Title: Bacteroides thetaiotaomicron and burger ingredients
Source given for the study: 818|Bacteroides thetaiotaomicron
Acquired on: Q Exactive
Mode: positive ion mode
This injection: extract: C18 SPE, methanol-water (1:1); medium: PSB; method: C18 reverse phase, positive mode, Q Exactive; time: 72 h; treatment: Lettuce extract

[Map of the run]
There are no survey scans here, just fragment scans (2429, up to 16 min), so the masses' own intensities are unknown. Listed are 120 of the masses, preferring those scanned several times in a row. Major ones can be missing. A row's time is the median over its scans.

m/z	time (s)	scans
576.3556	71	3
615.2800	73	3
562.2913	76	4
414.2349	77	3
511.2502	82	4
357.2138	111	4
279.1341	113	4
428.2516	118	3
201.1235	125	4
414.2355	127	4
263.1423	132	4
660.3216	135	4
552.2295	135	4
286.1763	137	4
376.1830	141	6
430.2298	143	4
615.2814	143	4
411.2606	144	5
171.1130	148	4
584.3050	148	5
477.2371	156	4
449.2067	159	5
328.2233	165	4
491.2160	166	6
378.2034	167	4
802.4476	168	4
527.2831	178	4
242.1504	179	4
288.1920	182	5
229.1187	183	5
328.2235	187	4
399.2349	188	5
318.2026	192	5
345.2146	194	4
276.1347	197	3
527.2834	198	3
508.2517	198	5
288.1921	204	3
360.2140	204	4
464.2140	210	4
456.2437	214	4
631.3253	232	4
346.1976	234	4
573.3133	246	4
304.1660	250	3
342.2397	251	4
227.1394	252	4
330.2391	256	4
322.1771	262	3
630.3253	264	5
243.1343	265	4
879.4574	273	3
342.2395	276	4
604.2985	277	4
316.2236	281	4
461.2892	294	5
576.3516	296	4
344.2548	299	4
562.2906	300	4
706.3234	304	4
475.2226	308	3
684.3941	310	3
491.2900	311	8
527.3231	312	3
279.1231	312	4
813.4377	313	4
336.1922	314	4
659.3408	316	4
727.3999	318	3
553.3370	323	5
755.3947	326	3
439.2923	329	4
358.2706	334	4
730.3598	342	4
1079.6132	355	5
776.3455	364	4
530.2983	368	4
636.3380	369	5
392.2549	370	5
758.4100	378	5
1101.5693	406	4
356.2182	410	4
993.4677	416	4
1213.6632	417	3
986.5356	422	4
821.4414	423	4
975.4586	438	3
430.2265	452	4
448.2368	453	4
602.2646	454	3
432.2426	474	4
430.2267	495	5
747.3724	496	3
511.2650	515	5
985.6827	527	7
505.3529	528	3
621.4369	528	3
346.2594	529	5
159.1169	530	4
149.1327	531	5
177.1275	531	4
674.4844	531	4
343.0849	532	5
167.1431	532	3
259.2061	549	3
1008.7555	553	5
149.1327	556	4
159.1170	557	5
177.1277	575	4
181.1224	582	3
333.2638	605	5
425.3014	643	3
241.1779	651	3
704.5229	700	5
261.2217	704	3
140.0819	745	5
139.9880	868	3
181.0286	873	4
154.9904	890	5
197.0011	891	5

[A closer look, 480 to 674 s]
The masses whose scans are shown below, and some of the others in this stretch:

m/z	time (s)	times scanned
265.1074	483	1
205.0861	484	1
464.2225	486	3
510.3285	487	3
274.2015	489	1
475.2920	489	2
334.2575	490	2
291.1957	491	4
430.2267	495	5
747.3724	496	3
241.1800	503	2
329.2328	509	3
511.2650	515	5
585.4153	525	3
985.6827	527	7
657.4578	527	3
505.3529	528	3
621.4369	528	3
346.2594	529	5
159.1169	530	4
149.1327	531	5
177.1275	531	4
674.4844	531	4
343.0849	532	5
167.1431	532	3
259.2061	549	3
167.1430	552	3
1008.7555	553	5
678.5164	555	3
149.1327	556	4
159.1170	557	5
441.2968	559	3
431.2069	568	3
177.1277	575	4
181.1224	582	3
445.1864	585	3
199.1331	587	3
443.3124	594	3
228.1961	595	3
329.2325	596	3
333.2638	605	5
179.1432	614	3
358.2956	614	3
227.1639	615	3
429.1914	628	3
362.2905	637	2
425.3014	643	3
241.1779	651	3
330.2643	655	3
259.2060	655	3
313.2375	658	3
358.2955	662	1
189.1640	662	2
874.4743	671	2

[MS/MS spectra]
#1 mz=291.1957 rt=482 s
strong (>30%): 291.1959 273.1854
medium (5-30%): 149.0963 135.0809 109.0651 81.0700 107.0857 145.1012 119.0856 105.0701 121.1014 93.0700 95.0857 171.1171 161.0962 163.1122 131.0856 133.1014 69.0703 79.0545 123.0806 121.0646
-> Mass differences fit H2O to 273.1854. Low-mass fragments fit 171.1171 C13H15+, 163.1122 C11H15O+, 149.0963 C10H13O+, 145.1012 C11H13+, 135.0809 C9H11O+, 133.1014 C10H13+, 131.0856 C10H11+, 123.0806 C8H11O+, 121.1014 C9H13+, 121.0646 C8H9O+, 119.0856 C9H11+, 109.0651 C7H9O+, 107.0857 C8H11+, 105.0701 C8H9+, 95.0857 C7H11+, 93.0700 C7H9+, 81.0700 C6H9+, 79.0545 C6H7+, 69.0703 C5H9+. Formula: undetermined. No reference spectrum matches.

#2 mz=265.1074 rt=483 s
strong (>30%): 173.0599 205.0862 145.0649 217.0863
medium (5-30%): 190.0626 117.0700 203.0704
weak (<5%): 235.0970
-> Composition C14H17O5+; not identified further.
Peaks:
235.0970 = C13H15O4+ (CH2O lost)
217.0863 = C13H13O3+ (CH4O2 lost)
205.0862 = C12H13O3+ (C2H4O2 lost)
203.0704 = C12H11O3+ (C2H6O2 lost)
190.0626 = C11H10O3+•
173.0599 = C11H9O2+ (C3H8O3 lost)
145.0649 = C10H9O+
117.0700 = C9H9+

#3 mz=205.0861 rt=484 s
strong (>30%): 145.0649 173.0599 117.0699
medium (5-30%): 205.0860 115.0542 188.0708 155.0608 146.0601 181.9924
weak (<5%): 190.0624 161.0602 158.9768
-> Composition C12H13O3+; not identified further. Likely class: Naphthalenes.
Peaks:
205.0860 = C12H13O3+ (precursor)
173.0599 = C11H9O2+ (CH4O lost)
145.0649 = C10H9O+ (C2H4O2 lost)
117.0699 = C9H9+ (C3H4O3 lost)
115.0542 = C9H7+ (C3H6O3 lost)

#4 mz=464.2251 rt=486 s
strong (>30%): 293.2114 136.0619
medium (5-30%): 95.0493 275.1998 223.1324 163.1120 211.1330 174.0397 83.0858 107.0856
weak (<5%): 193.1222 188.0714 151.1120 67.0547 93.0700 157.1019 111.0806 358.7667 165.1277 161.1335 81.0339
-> Low-mass fragments fit 163.1120 C11H15O+, 136.0619 C5H6N5+, 107.0856 C8H11+, 95.0493 C6H7O+, 83.0858 C6H11+. Commonly read as 136.0619 (protonated adenine), though other structures fit. Formula: undetermined. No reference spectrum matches.

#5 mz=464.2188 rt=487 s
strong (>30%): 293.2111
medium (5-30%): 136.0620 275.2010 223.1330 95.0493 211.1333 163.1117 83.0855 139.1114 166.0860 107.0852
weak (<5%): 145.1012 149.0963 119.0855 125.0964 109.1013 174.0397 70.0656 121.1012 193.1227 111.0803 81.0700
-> Ranked ion formulas (unconfirmed): C26H30N3O5+, score 0.53. Top candidate: [M+H]+ of C26H29N3O5. Assuming C26H30N3O5+: fragment formulas: 223.1330 C13H19O3+, 211.1333 C12H19O3+, 193.1227 C12H17O2+, 174.0397 C6H8NO5+, 166.0860 C9H12NO2+, 163.1117 C11H15O+, 149.0963 C10H13O+, 145.1012 C11H13+, 139.1114 C9H15O+, 125.0964 C8H13O+, 121.1012 C9H13+, 119.0855 C9H11+, 109.1013 C8H13+, 107.0852 C8H11+, 95.0493 C6H7O+, 83.0855 C6H11+, 70.0656 C4H8N+. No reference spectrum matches.

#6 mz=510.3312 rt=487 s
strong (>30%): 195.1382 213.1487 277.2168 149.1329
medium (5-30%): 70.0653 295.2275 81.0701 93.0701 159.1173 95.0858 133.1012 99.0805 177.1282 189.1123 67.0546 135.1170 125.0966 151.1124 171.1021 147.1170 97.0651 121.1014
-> Low-mass fragments fit 171.1021 C9H15O3+, 159.1173 C12H15+, 151.1124 C10H15O+, 149.1329 C11H17+, 147.1170 C11H15+, 135.1170 C10H15+, 133.1012 C10H13+, 125.0966 C8H13O+, 121.1014 C9H13+, 99.0805 C6H11O+, 97.0651 C6H9O+, 95.0858 C7H11+, 93.0701 C7H9+, 81.0701 C6H9+, 70.0653 C4H8N+, 67.0546 C5H7+. Commonly read as 70.0653 (proline immonium), though other structures fit. Formula: undetermined. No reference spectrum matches.

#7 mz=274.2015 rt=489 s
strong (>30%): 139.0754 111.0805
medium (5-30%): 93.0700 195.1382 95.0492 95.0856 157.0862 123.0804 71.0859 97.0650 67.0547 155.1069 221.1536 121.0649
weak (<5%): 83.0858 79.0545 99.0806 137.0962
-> Composition C14H28NO4+; not identified further.
Peaks:
221.1536 = C14H21O2+ (2 H2O + NH3 lost)
195.1382 = C12H19O2+
157.0862 = C8H13O3+
155.1069 = C9H15O2+
139.0754 = C8H11O2+
123.0804 = C8H11O+
121.0649 = C8H9O+
111.0805 = C7H11O+
99.0806 = C6H11O+
97.0650 = C6H9O+
95.0856 = C7H11+
95.0492 = C6H7O+
93.0700 = C7H9+
83.0858 = C6H11+
79.0545 = C6H7+
71.0859 = C5H11+
67.0547 = C5H7+

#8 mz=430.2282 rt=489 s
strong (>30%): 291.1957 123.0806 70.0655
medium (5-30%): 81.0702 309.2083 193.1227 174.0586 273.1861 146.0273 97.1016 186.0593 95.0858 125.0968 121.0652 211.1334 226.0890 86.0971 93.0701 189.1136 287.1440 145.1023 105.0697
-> Ion formula probably C21H36NO6S+. A better scan would help confirm this.
Peaks:
291.1957 = C18H27O3+
273.1861 = C18H25O2+
226.0890 = C11H16NO2S+
211.1334 = C12H19O3+
193.1227 = C12H17O2+
186.0593 = C8H12NO2S+
174.0586 = C7H12NO2S+
146.0273 = C5H8NO2S+
145.1023 = C11H13+
125.0968 = C8H13O+
123.0806 = C8H11O+
121.0652 = C8H9O+
105.0697 = C8H9+
97.1016 = C7H13+
95.0858 = C7H11+
93.0701 = C7H9+
86.0971 = C5H12N+
81.0702 = C6H9+
70.0655 = C4H8N+

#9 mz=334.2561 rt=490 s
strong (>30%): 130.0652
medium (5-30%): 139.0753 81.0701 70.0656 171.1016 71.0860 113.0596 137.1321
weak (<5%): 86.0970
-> Low-mass fragments fit 137.1321 C10H17+, 130.0652 C9H8N+, 113.0596 C6H9O2+, 81.0701 C6H9+, 71.0860 C5H11+, 70.0656 C4H8N+. Commonly read as 130.0652 (indole methylene), though other structures fit. Ranked ion formulas (unconfirmed): C21H36NS+, score 0.27. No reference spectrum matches.

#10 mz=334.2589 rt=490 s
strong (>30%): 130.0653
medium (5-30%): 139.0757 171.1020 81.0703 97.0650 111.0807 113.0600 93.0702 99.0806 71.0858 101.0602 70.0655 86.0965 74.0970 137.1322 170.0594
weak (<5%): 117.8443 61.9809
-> Ion formula probably C17H36NO5+.
Peaks:
171.1020 = C9H15O3+
139.0757 = C8H11O2+
137.1322 = C10H17+
113.0600 = C6H9O2+
111.0807 = C7H11O+
101.0602 = C5H9O2+
99.0806 = C6H11O+
97.0650 = C6H9O+
93.0702 = C7H9+
81.0703 = C6H9+
71.0858 = C5H11+

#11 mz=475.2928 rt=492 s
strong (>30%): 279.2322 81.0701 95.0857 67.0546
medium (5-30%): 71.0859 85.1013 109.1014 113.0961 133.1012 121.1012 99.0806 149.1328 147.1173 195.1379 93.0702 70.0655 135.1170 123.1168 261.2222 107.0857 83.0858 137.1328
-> Low-mass fragments fit 149.1328 C11H17+, 147.1173 C11H15+, 137.1328 C10H17+, 135.1170 C10H15+, 133.1012 C10H13+, 123.1168 C9H15+, 121.1012 C9H13+, 113.0961 C7H13O+, 109.1014 C8H13+, 107.0857 C8H11+, 99.0806 C6H11O+, 95.0857 C7H11+, 93.0702 C7H9+, 85.1013 C6H13+, 83.0858 C6H11+, 81.0701 C6H9+, 71.0859 C5H11+, 70.0655 C4H8N+, 67.0546 C5H7+. Formula: undetermined. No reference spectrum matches.

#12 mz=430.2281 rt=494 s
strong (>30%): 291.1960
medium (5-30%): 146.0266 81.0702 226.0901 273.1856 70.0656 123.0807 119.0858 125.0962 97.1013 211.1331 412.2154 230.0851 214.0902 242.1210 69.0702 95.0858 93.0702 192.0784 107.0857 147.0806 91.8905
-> Ion C21H36NO6S+, likely [M+H]+ of C21H35NO6S; structure open.
Peaks:
412.2154 = C21H34NO5S+ (H2O lost)
291.1960 = C18H27O3+
273.1856 = C18H25O2+
242.1210 = C12H20NO2S+
230.0851 = C10H16NO3S+
226.0901 = C11H16NO2S+
214.0902 = C10H16NO2S+
211.1331 = C12H19O3+
147.0806 = C10H11O+
146.0266 = C5H8NO2S+
125.0962 = C8H13O+
123.0807 = C8H11O+
119.0858 = C9H11+
107.0857 = C8H11+
97.1013 = C7H13+
95.0858 = C7H11+
93.0702 = C7H9+
81.0702 = C6H9+
70.0656 = C4H8N+
69.0702 = C5H9+

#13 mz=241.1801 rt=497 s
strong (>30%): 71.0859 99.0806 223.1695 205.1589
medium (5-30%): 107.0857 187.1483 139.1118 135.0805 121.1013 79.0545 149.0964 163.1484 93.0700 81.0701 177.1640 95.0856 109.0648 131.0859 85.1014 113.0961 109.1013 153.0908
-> Tentatively the lipid FA 14:2;O (C14H24O3, [M+H]+).
Peaks:
223.1695 = C14H23O2+ (H2O lost)
205.1589 = C14H21O+ (2 H2O lost)
187.1483 = C14H19+ (3 H2O lost)
177.1640 = C13H21+ (CH2O2 + H2O lost)
163.1484 = C12H19+ (C2H6O3 lost)
153.0908 = C9H13O2+ (C5H12O lost)
139.1118 = C9H15O+
131.0859 = C10H11+
121.1013 = C9H13+
113.0961 = C7H13O+
109.1013 = C8H13+
109.0648 = C7H9O+
107.0857 = C8H11+
99.0806 = C6H11O+
95.0856 = C7H11+
93.0700 = C7H9+
85.1014 = C6H13+
81.0701 = C6H9+
79.0545 = C6H7+
71.0859 = C5H11+

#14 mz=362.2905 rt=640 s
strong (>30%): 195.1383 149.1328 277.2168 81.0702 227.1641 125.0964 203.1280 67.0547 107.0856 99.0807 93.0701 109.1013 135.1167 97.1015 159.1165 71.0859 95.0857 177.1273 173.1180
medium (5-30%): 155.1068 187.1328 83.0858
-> Ion C19H40NO5+, likely [M+NH4]+ of C19H36O5; structure open. Likely class: Fatty Acyls.
Peaks:
277.2168 = C18H29O2+
203.1280 = C10H19O4+
195.1383 = C12H19O2+
187.1328 = C10H19O3+
177.1273 = C12H17O+
173.1180 = C9H17O3+
159.1165 = C12H15+
155.1068 = C9H15O2+
149.1328 = C11H17+
135.1167 = C10H15+
125.0964 = C8H13O+
109.1013 = C8H13+
107.0856 = C8H11+
99.0807 = C6H11O+
97.1015 = C7H13+
95.0857 = C7H11+
93.0701 = C7H9+
83.0858 = C6H11+
81.0702 = C6H9+
71.0859 = C5H11+
67.0547 = C5H7+

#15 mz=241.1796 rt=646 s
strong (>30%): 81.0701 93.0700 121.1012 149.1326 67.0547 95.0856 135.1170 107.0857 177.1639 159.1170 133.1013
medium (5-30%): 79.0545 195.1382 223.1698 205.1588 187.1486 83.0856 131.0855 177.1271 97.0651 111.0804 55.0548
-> Tentatively the lipid FA 12:2;O ethyl ester (C14H24O3, [M+H]+).
Peaks:
223.1698 = C14H23O2+ (H2O lost)
205.1588 = C14H21O+ (2 H2O lost)
195.1382 = C12H19O2+ (C2H6O lost)
187.1486 = C14H19+ (3 H2O lost)
177.1639 = C13H21+ (CH2O2 + H2O lost)
177.1271 = C12H17O+
159.1170 = C12H15+
149.1326 = C11H17+ (C3H8O3 lost)
135.1170 = C10H15+
131.0855 = C10H11+
121.1012 = C9H13+
111.0804 = C7H11O+
107.0857 = C8H11+
97.0651 = C6H9O+
95.0856 = C7H11+
93.0700 = C7H9+
83.0856 = C6H11+
81.0701 = C6H9+
79.0545 = C6H7+
67.0547 = C5H7+
55.0548 = C4H7+

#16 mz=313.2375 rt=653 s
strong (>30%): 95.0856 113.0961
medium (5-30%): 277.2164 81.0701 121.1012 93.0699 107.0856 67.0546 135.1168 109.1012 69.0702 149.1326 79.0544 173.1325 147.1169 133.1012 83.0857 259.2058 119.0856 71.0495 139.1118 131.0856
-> Tentatively the lipid FA 18:1;O3 (C18H34O5, [M+H-H2O]+).
Peaks:
277.2164 = C18H29O2+ (2 H2O lost)
259.2058 = C18H27O+ (3 H2O lost)
149.1326 = C11H17+
147.1169 = C11H15+
139.1118 = C9H15O+
135.1168 = C10H15+
133.1012 = C10H13+
131.0856 = C10H11+
121.1012 = C9H13+
119.0856 = C9H11+
113.0961 = C7H13O+
109.1012 = C8H13+
107.0856 = C8H11+
95.0856 = C7H11+
93.0699 = C7H9+
83.0857 = C6H11+
81.0701 = C6H9+
79.0544 = C6H7+
71.0495 = C4H7O+
69.0702 = C5H9+
67.0546 = C5H7+

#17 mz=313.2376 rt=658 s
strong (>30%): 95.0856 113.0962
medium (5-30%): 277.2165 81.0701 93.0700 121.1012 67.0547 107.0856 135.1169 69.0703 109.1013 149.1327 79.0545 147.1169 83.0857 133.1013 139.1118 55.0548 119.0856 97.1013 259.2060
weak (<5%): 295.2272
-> Tentatively the lipid FA 18:1;O3 (C18H34O5, [M+H-H2O]+).
Peaks:
295.2272 = C18H31O3+ (H2O lost)
277.2165 = C18H29O2+ (2 H2O lost)
259.2060 = C18H27O+ (3 H2O lost)
149.1327 = C11H17+
147.1169 = C11H15+
139.1118 = C9H15O+
135.1169 = C10H15+
133.1013 = C10H13+
121.1012 = C9H13+
119.0856 = C9H11+
113.0962 = C7H13O+
109.1013 = C8H13+
107.0856 = C8H11+
97.1013 = C7H13+
95.0856 = C7H11+
93.0700 = C7H9+
83.0857 = C6H11+
81.0701 = C6H9+
79.0545 = C6H7+
69.0703 = C5H9+
67.0547 = C5H7+
55.0548 = C4H7+

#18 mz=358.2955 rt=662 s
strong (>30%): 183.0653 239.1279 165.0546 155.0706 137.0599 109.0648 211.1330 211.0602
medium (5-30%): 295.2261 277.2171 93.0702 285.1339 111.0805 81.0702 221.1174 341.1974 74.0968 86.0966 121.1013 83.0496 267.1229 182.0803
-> Ion formula probably C20H40NO4+.

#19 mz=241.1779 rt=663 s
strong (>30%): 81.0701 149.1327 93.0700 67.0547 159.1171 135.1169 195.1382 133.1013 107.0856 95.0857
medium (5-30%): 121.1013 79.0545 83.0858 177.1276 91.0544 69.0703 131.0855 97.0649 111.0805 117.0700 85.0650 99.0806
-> Ion formula probably C12H26NaO3+. This spectrum alone may not be enough to confirm it.
Peaks:
149.1327 = C11H17+
135.1169 = C10H15+
121.1013 = C9H13+
111.0805 = C7H11O+
107.0856 = C8H11+
99.0806 = C6H11O+
97.0649 = C6H9O+
95.0857 = C7H11+
93.0700 = C7H9+
85.0650 = C5H9O+
83.0858 = C6H11+
81.0701 = C6H9+
79.0545 = C6H7+
69.0703 = C5H9+
67.0547 = C5H7+

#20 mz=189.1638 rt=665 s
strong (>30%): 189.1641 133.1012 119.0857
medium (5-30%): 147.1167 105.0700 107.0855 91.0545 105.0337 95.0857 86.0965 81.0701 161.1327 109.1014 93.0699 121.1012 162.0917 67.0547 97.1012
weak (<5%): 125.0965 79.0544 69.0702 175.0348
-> Mass differences fit C2H4 to 161.1327, C3H6 to 147.1167, C4H8 to 133.1012, C5H8 to 121.1012. Low-mass fragments fit 161.1327 C12H17+, 147.1167 C11H15+, 133.1012 C10H13+, 121.1012 C9H13+, 119.0857 C9H11+, 109.1014 C8H13+, 107.0855 C8H11+, 105.0700 C8H9+, 97.1012 C7H13+, 95.0857 C7H11+, 93.0699 C7H9+, 91.0545 C7H7+, 81.0701 C6H9+, 79.0544 C6H7+, 69.0702 C5H9+, 67.0547 C5H7+. Commonly read as 91.0545 (benzyl or tropylium), though other structures fit. Formula: undetermined. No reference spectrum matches.

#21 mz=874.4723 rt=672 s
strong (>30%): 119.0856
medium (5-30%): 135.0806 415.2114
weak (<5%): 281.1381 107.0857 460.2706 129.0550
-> Low-mass fragments fit 135.0806 C9H11O+, 119.0856 C9H11+. Formula: undetermined. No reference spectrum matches.

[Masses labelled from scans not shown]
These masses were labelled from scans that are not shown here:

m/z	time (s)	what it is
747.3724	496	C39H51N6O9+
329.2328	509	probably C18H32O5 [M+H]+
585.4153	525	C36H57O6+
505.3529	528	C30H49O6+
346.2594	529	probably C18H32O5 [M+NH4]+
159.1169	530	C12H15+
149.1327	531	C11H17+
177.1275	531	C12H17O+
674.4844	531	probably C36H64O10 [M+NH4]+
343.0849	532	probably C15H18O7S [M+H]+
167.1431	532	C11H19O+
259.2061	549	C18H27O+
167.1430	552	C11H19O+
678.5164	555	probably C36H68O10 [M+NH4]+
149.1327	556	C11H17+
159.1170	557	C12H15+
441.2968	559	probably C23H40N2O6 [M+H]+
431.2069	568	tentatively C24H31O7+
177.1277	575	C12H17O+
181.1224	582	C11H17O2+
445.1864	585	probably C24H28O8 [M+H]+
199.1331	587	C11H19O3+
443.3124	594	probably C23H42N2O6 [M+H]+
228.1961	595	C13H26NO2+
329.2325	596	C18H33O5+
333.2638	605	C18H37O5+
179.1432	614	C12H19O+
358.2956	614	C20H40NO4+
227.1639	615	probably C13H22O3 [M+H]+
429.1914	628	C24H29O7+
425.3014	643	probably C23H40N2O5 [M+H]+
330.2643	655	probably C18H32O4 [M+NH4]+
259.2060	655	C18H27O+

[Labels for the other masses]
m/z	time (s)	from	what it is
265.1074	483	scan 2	C14H17O5+
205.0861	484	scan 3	C12H13O3+
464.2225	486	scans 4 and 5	unlabelled
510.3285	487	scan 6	unlabelled
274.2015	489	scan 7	C14H28NO4+
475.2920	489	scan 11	unlabelled
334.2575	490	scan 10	tentatively C17H36NO5+
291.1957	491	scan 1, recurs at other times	unlabelled (perhaps background, or a peak's tail)
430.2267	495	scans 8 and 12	probably C21H35NO6S [M+H]+
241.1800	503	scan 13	tentatively FA 14:2;O, C14H24O3 [M+H]+
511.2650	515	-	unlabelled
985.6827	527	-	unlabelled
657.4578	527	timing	probably [M+H]+ of the molecule that gives 674.4844 (C36H64O10)
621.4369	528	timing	probably [M+H-2H2O]+ of the molecule that gives 674.4844 (C36H64O10)
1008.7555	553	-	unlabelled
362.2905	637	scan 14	probably C19H36O5 [M+NH4]+
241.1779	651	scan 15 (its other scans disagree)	tentatively FA 12:2;O ethyl ester, C14H24O3 [M+H]+
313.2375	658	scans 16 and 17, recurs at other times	tentatively FA 18:1;O3, C18H34O5 [M+H-H2O]+ (perhaps background, or a peak's tail)
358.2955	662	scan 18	tentatively C20H40NO4+
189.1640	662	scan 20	unlabelled
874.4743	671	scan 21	unlabelled

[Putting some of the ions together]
- At 531 s, 3 masses probably come from one molecule, C36H64O10: 674.4844 [M+NH4]+, 657.4578 [M+H]+ and 621.4369 [M+H-2H2O]+.